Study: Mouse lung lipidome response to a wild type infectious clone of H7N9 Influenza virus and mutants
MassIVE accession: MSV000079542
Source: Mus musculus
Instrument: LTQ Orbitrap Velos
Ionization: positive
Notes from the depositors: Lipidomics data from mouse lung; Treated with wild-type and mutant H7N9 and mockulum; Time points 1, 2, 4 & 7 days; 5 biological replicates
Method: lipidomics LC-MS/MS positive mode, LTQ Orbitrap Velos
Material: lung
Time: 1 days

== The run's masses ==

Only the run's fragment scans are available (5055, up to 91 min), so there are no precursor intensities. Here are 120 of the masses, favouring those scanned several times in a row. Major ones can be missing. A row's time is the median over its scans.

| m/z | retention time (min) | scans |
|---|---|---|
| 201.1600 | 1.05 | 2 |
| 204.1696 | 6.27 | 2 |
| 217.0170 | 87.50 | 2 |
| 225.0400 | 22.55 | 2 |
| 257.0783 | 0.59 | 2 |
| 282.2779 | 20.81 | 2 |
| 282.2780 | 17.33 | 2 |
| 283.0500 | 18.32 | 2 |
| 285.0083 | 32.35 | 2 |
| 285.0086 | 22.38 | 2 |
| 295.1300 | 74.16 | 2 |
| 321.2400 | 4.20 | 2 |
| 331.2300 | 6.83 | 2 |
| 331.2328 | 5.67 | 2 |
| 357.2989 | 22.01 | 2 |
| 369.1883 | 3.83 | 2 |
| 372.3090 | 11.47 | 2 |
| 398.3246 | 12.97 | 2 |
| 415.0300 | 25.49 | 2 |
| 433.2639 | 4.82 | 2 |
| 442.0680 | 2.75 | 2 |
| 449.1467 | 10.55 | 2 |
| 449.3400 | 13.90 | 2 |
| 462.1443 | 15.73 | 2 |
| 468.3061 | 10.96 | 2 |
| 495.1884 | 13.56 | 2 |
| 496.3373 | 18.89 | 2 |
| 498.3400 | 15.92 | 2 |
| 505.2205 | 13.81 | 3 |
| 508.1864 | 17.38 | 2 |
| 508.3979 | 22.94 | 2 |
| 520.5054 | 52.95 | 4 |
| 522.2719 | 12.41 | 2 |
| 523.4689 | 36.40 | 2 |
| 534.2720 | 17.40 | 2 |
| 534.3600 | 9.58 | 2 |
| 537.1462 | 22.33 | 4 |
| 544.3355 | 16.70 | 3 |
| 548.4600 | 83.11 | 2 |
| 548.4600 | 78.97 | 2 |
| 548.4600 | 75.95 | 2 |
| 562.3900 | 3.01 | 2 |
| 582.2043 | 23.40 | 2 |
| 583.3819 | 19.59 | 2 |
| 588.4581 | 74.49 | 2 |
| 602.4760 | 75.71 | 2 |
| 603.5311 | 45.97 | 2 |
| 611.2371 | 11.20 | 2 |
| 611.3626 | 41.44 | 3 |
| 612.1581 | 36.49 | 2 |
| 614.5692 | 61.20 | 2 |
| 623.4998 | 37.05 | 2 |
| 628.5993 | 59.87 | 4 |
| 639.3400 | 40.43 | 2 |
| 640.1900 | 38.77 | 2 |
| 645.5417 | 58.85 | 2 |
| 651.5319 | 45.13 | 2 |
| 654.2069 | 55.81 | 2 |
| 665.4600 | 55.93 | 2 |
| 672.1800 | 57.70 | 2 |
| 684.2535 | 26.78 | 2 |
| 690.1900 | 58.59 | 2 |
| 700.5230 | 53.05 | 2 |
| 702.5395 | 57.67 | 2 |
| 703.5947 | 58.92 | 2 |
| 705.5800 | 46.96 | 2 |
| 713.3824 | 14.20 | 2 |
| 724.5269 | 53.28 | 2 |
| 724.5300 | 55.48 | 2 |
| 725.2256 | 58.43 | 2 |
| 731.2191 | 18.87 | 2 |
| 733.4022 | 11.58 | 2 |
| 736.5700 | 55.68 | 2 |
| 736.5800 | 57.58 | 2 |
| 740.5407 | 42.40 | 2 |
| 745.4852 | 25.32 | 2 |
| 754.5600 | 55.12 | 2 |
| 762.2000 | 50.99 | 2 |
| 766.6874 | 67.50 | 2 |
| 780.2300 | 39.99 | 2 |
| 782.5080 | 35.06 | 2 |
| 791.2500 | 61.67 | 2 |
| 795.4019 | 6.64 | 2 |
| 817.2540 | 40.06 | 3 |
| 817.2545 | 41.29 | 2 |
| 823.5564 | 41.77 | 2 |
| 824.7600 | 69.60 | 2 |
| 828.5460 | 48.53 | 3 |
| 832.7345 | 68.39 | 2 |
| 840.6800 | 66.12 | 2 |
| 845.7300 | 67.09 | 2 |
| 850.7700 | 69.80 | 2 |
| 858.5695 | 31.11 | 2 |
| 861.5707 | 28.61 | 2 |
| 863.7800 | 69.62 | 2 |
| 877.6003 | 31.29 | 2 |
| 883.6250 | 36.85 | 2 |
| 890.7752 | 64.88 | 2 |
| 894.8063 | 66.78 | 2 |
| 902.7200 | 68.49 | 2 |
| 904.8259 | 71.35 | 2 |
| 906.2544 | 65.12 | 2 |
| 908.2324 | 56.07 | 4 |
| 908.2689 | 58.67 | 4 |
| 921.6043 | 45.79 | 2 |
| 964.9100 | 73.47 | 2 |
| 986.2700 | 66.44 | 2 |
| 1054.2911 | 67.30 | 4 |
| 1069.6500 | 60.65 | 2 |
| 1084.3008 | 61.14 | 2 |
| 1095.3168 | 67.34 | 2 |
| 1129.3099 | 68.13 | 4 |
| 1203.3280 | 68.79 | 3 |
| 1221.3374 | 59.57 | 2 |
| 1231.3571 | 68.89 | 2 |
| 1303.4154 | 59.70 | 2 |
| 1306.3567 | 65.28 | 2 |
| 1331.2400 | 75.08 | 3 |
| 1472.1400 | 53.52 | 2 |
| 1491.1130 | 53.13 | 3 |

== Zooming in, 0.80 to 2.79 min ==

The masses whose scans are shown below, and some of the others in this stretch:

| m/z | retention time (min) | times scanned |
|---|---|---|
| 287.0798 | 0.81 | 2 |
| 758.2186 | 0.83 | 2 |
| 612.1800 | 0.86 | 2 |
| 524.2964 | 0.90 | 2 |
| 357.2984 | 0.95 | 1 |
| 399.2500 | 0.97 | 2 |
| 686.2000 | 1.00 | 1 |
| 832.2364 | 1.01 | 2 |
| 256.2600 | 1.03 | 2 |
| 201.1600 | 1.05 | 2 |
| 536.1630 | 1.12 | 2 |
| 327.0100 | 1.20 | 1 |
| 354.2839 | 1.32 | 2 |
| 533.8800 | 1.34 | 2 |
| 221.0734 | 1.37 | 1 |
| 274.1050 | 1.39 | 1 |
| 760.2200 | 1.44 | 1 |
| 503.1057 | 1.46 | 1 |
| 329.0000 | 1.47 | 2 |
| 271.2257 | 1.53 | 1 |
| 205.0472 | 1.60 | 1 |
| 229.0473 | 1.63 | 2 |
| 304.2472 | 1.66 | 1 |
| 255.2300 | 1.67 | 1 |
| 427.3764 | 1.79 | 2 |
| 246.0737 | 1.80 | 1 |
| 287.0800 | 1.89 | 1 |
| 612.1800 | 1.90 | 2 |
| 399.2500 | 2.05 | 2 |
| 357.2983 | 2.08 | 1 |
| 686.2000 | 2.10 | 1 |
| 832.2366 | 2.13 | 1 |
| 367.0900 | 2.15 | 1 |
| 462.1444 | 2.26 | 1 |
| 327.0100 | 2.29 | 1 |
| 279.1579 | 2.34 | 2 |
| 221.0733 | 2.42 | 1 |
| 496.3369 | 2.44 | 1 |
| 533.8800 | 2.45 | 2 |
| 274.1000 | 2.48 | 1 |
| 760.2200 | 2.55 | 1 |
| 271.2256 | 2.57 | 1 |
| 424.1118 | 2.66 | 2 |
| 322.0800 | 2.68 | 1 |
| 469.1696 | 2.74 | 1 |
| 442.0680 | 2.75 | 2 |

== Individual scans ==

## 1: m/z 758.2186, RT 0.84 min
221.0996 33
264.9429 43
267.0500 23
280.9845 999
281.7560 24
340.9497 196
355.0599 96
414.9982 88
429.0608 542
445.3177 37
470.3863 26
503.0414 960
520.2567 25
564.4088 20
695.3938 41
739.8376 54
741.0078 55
Reads as siloxane background ion. This scan alone may not settle the call.

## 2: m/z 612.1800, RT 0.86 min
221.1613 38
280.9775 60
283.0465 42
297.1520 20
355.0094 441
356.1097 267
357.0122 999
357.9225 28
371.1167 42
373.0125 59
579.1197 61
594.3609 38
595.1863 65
Reads as siloxane background ion. This scan alone may not settle the call.

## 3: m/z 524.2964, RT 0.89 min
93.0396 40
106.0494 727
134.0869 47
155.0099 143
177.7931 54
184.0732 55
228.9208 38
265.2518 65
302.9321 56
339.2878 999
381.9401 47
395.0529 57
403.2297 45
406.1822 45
Lipid LPS 18:1 (C24H46NO9P, [M+H]+); chains and positions are not fixed.
Peak assignments: 339.2878: C21H39O3+ | 265.2518: C18H33O+ | 184.0732: C5H15NO4P+ | 155.0099: C3H8O5P+ | 106.0494: C3H8NO3+

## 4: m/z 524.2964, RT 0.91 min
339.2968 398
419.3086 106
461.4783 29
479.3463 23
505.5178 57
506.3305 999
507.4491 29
Composition C24H47NO9P+; not identified further. This scan alone may not settle the call. Much of the strong signal is not assigned to this ion.

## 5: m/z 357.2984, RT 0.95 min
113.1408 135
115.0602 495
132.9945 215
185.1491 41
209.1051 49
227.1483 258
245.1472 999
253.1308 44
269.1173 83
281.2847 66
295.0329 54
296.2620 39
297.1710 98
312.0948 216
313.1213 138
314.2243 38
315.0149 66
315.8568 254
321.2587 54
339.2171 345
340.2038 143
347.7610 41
Tentative composition C21H41O4+. This scan alone may not settle the call. Much of the strong signal is not assigned to this ion.

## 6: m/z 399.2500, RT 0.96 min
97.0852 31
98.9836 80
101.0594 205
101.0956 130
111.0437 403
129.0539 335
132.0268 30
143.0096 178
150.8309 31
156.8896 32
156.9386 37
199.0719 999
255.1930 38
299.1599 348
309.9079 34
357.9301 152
Likely Tri(butoxyethyl)phosphate, CCCCOCCOP(=O)(OCCOCCCC)OCCOCCCC or a close isomer (C18H39O7P, [M+H]+). Likely class: Organic phosphoric acids and derivatives.
Peak assignments: 299.1599: C12H28O6P+ | 199.0719: C6H16O5P+ | 143.0096: C2H8O5P+ | 129.0539: C6H9O3+ | 111.0437: C6H7O2+ | 101.0956: C6H13O+ | 101.0594: C5H9O2+ | 98.9836: H4O4P+
Structure candidates for C18H39O7P [M+H]+, most likely first: Tri(butoxyethyl)phosphate, CCCCOCCOP(=O)(OCCOCCCC)OCCOCCCC 0.43 | none of these 0.57

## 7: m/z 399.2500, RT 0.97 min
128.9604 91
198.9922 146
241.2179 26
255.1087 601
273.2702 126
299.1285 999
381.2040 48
Composition C18H40O7P+; not identified further. This scan alone may not settle the call. Much of the strong signal is not assigned to this ion.

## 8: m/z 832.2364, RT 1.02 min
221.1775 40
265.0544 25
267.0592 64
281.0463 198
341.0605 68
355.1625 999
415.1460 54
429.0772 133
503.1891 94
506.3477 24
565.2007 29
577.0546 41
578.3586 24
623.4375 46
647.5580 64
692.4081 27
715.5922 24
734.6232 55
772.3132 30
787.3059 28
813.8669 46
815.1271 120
Reads as siloxane background ion. This scan alone may not settle the call.

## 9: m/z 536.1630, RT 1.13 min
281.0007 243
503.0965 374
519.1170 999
Reads as siloxane background ion. This scan alone may not settle the call.

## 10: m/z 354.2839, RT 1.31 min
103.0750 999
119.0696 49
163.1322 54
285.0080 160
By mass alone: 163.1322 C8H19O3+, 103.0750 C5H11O2+. No formula scored well. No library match.

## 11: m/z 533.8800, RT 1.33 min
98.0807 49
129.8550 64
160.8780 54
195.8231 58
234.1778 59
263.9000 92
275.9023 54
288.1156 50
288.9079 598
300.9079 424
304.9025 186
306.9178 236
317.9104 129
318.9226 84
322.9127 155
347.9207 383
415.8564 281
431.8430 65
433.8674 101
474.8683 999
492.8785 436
Reads as inorganic or metal-containing ion.

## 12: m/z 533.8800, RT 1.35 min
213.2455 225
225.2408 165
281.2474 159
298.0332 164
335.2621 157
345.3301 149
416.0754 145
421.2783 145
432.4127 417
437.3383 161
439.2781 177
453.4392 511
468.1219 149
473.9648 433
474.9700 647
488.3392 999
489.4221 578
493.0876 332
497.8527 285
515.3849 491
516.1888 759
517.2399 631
Reads as inorganic or metal-containing ion. This scan alone may not settle the call.

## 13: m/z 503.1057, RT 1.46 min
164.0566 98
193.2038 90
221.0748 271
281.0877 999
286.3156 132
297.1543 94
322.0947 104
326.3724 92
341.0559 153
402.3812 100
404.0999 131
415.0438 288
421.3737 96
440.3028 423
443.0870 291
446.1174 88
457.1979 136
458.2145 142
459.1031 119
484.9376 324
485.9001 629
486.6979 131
Losses from the precursor: C2H4O2 to 443.0870, C6H10O5 to 341.0559. No formula scored well. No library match.

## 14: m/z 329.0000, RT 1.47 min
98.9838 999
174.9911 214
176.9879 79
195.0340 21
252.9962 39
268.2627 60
Likely formula C10H14N2O4S2 ([M+K]+, ion C10H14KN2O4S2+). Likely class: Benzene and substituted derivatives.
Peak assignments: 176.9879: C6H6KN2S+ | 98.9838: C2H4KO2+

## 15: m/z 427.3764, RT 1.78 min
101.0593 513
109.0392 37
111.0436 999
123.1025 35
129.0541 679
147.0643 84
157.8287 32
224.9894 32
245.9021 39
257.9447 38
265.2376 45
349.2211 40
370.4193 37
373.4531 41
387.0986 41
Likely formula C26H50O4 ([M+H]+, ion C26H51O4+). Likely class: Fatty Acyls.
Peak assignments: 147.0643: C6H11O4+ | 129.0541: C6H9O3+ | 111.0436: C6H7O2+ | 101.0593: C5H9O2+
Structure candidates for C26H50O4 [M+H]+, most likely first: bis(8-methylnonyl) hexanedioate, CC(C)CCCCCCCOC(=O)CCCCC(=O)OCCCCCCCC(C)C 0.21 | didecyl hexanedioate, CCCCCCCCCCOC(=O)CCCCC(=O)OCCCCCCCCCC 0.08 | bis(5-methyl-2-propan-2-ylhexyl) hexanedioate, CC(C)CCC(COC(=O)CCCCC(=O)OCC(CCC(C)C)C(C)C)C(C)C 0.03 | none of these 0.68

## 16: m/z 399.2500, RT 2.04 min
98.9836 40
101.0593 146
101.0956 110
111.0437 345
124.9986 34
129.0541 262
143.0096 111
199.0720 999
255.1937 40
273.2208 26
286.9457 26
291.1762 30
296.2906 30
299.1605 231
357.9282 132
Likely Tri(butoxyethyl)phosphate, CCCCOCCOP(=O)(OCCOCCCC)OCCOCCCC or a close isomer (C18H39O7P, [M+H]+). Likely class: Organic phosphoric acids and derivatives.
Peak assignments: 299.1605: C12H28O6P+ | 255.1937: C15H27O3+ | 199.0720: C6H16O5P+ | 143.0096: C2H8O5P+ | 129.0541: C6H9O3+ | 111.0437: C6H7O2+ | 101.0956: C6H13O+ | 101.0593: C5H9O2+
Structure candidates for C18H39O7P [M+H]+, most likely first: Tri(butoxyethyl)phosphate, CCCCOCCOP(=O)(OCCOCCCC)OCCOCCCC 0.44 | none of these 0.56

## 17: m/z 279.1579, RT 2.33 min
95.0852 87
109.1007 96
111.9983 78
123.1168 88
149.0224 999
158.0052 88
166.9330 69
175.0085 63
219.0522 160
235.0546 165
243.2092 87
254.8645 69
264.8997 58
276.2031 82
Likely formula C16H22O4 ([M+H]+, ion C16H23O4+). Likely class: Benzene and substituted derivatives.
Peak assignments: 149.0224: C8H5O3+ | 123.1168: C9H15+ | 109.1007: C8H13+ | 95.0852: C7H11+
Structure candidates for C16H22O4 [M+H]+, most likely first: Dibutyl phthalate, CCCCOC(=O)c1ccccc1C(=O)OCCCC 0.12 | Octyl hydrogen phthalate, CCCCCCCCOC(=O)c1ccccc1C(=O)O 0.03 | Diisobutyl phthalate, CC(C)COC(=O)c1ccccc1C(=O)OCC(C)C 0.03 | none of these 0.82

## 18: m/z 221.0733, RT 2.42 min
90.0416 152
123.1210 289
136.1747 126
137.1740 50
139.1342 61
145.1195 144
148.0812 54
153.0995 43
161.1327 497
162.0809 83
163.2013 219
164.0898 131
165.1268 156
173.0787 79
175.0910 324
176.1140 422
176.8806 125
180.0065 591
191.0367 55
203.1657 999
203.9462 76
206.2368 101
No formula scored well. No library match.

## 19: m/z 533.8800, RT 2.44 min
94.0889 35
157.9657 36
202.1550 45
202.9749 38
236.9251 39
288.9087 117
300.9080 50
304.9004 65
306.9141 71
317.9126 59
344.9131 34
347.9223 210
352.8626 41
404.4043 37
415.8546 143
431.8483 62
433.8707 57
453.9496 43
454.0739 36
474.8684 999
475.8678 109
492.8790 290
Reads as inorganic or metal-containing ion.

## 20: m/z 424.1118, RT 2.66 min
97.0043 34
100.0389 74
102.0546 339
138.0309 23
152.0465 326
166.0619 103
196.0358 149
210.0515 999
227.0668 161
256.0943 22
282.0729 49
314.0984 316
By mass alone: 102.0546 C4H8NO2+, 100.0389 C4H6NO2+. Formula candidates: C21H18N3O7+, score 0.26; C20H23ClNO7+, score 0.15. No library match.

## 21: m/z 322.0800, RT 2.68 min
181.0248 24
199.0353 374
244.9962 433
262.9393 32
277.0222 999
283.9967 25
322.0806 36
Losses from the precursor: C2H7N to 277.0222. Formula candidates: C8H22NO8P2+, score 0.12. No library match.

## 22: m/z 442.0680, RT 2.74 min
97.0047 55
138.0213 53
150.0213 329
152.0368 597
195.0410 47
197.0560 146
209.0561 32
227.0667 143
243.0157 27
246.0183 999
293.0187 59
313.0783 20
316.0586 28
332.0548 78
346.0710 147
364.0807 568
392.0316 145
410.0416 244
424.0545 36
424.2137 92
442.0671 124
Losses from the precursor: CH4O to 410.0416. No formula scored well. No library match.

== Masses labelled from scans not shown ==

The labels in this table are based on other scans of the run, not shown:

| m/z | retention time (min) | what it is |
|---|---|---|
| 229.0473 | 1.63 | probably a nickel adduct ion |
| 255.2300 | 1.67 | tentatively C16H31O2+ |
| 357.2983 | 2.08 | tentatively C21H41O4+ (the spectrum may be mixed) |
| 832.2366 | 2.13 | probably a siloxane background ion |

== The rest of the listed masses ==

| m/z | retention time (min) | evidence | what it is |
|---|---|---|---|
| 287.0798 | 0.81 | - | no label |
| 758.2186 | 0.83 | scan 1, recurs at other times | probably a siloxane background ion (perhaps background, or a peak's tail) |
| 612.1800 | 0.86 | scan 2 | probably a siloxane background ion |
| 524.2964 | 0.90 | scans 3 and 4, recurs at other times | LPS 18:1, C24H46NO9P [M+H]+ (perhaps background, or a peak's tail) |
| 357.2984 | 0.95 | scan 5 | tentatively C21H41O4+ (the spectrum may be mixed) |
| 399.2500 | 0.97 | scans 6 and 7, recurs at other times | likely Tri(butoxyethyl)phosphate or an isomer, C18H39O7P [M+H]+, usually a lab contaminant (perhaps background, or a peak's tail) |
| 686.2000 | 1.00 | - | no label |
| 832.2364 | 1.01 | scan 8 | probably a siloxane background ion |
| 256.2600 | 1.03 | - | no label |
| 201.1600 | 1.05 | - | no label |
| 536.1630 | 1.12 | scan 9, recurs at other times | probably a siloxane background ion (perhaps background, or a peak's tail) |
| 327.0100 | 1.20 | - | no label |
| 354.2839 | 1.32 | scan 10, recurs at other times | no label (perhaps background, or a peak's tail) |
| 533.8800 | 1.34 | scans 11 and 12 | probably an inorganic or metal-containing ion |
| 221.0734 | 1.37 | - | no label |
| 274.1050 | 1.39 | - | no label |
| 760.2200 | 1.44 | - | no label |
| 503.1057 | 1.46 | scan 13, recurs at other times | no label (perhaps background, or a peak's tail) |
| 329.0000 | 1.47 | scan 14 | probably C10H14N2O4S2 [M+K]+ |
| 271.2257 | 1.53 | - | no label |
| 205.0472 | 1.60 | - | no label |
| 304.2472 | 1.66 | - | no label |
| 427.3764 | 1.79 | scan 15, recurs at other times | probably C26H50O4 [M+H]+ (perhaps background, or a peak's tail) |
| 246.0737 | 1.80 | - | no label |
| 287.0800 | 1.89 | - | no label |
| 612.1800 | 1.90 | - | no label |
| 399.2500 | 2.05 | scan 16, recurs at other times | likely Tri(butoxyethyl)phosphate or an isomer, C18H39O7P [M+H]+, usually a lab contaminant (perhaps background, or a peak's tail) |
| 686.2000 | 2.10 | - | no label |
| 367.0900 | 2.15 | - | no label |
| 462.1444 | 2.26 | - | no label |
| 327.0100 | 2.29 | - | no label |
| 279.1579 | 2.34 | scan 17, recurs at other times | probably C16H22O4 [M+H]+ (perhaps background, or a peak's tail) |
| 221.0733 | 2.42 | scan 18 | no label |
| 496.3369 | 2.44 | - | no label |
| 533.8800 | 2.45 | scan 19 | probably an inorganic or metal-containing ion |
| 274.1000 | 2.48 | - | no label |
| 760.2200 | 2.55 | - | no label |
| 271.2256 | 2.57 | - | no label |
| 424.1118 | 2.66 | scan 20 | no label |
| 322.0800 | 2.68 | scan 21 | no label |
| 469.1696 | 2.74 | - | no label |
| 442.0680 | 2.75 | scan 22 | no label |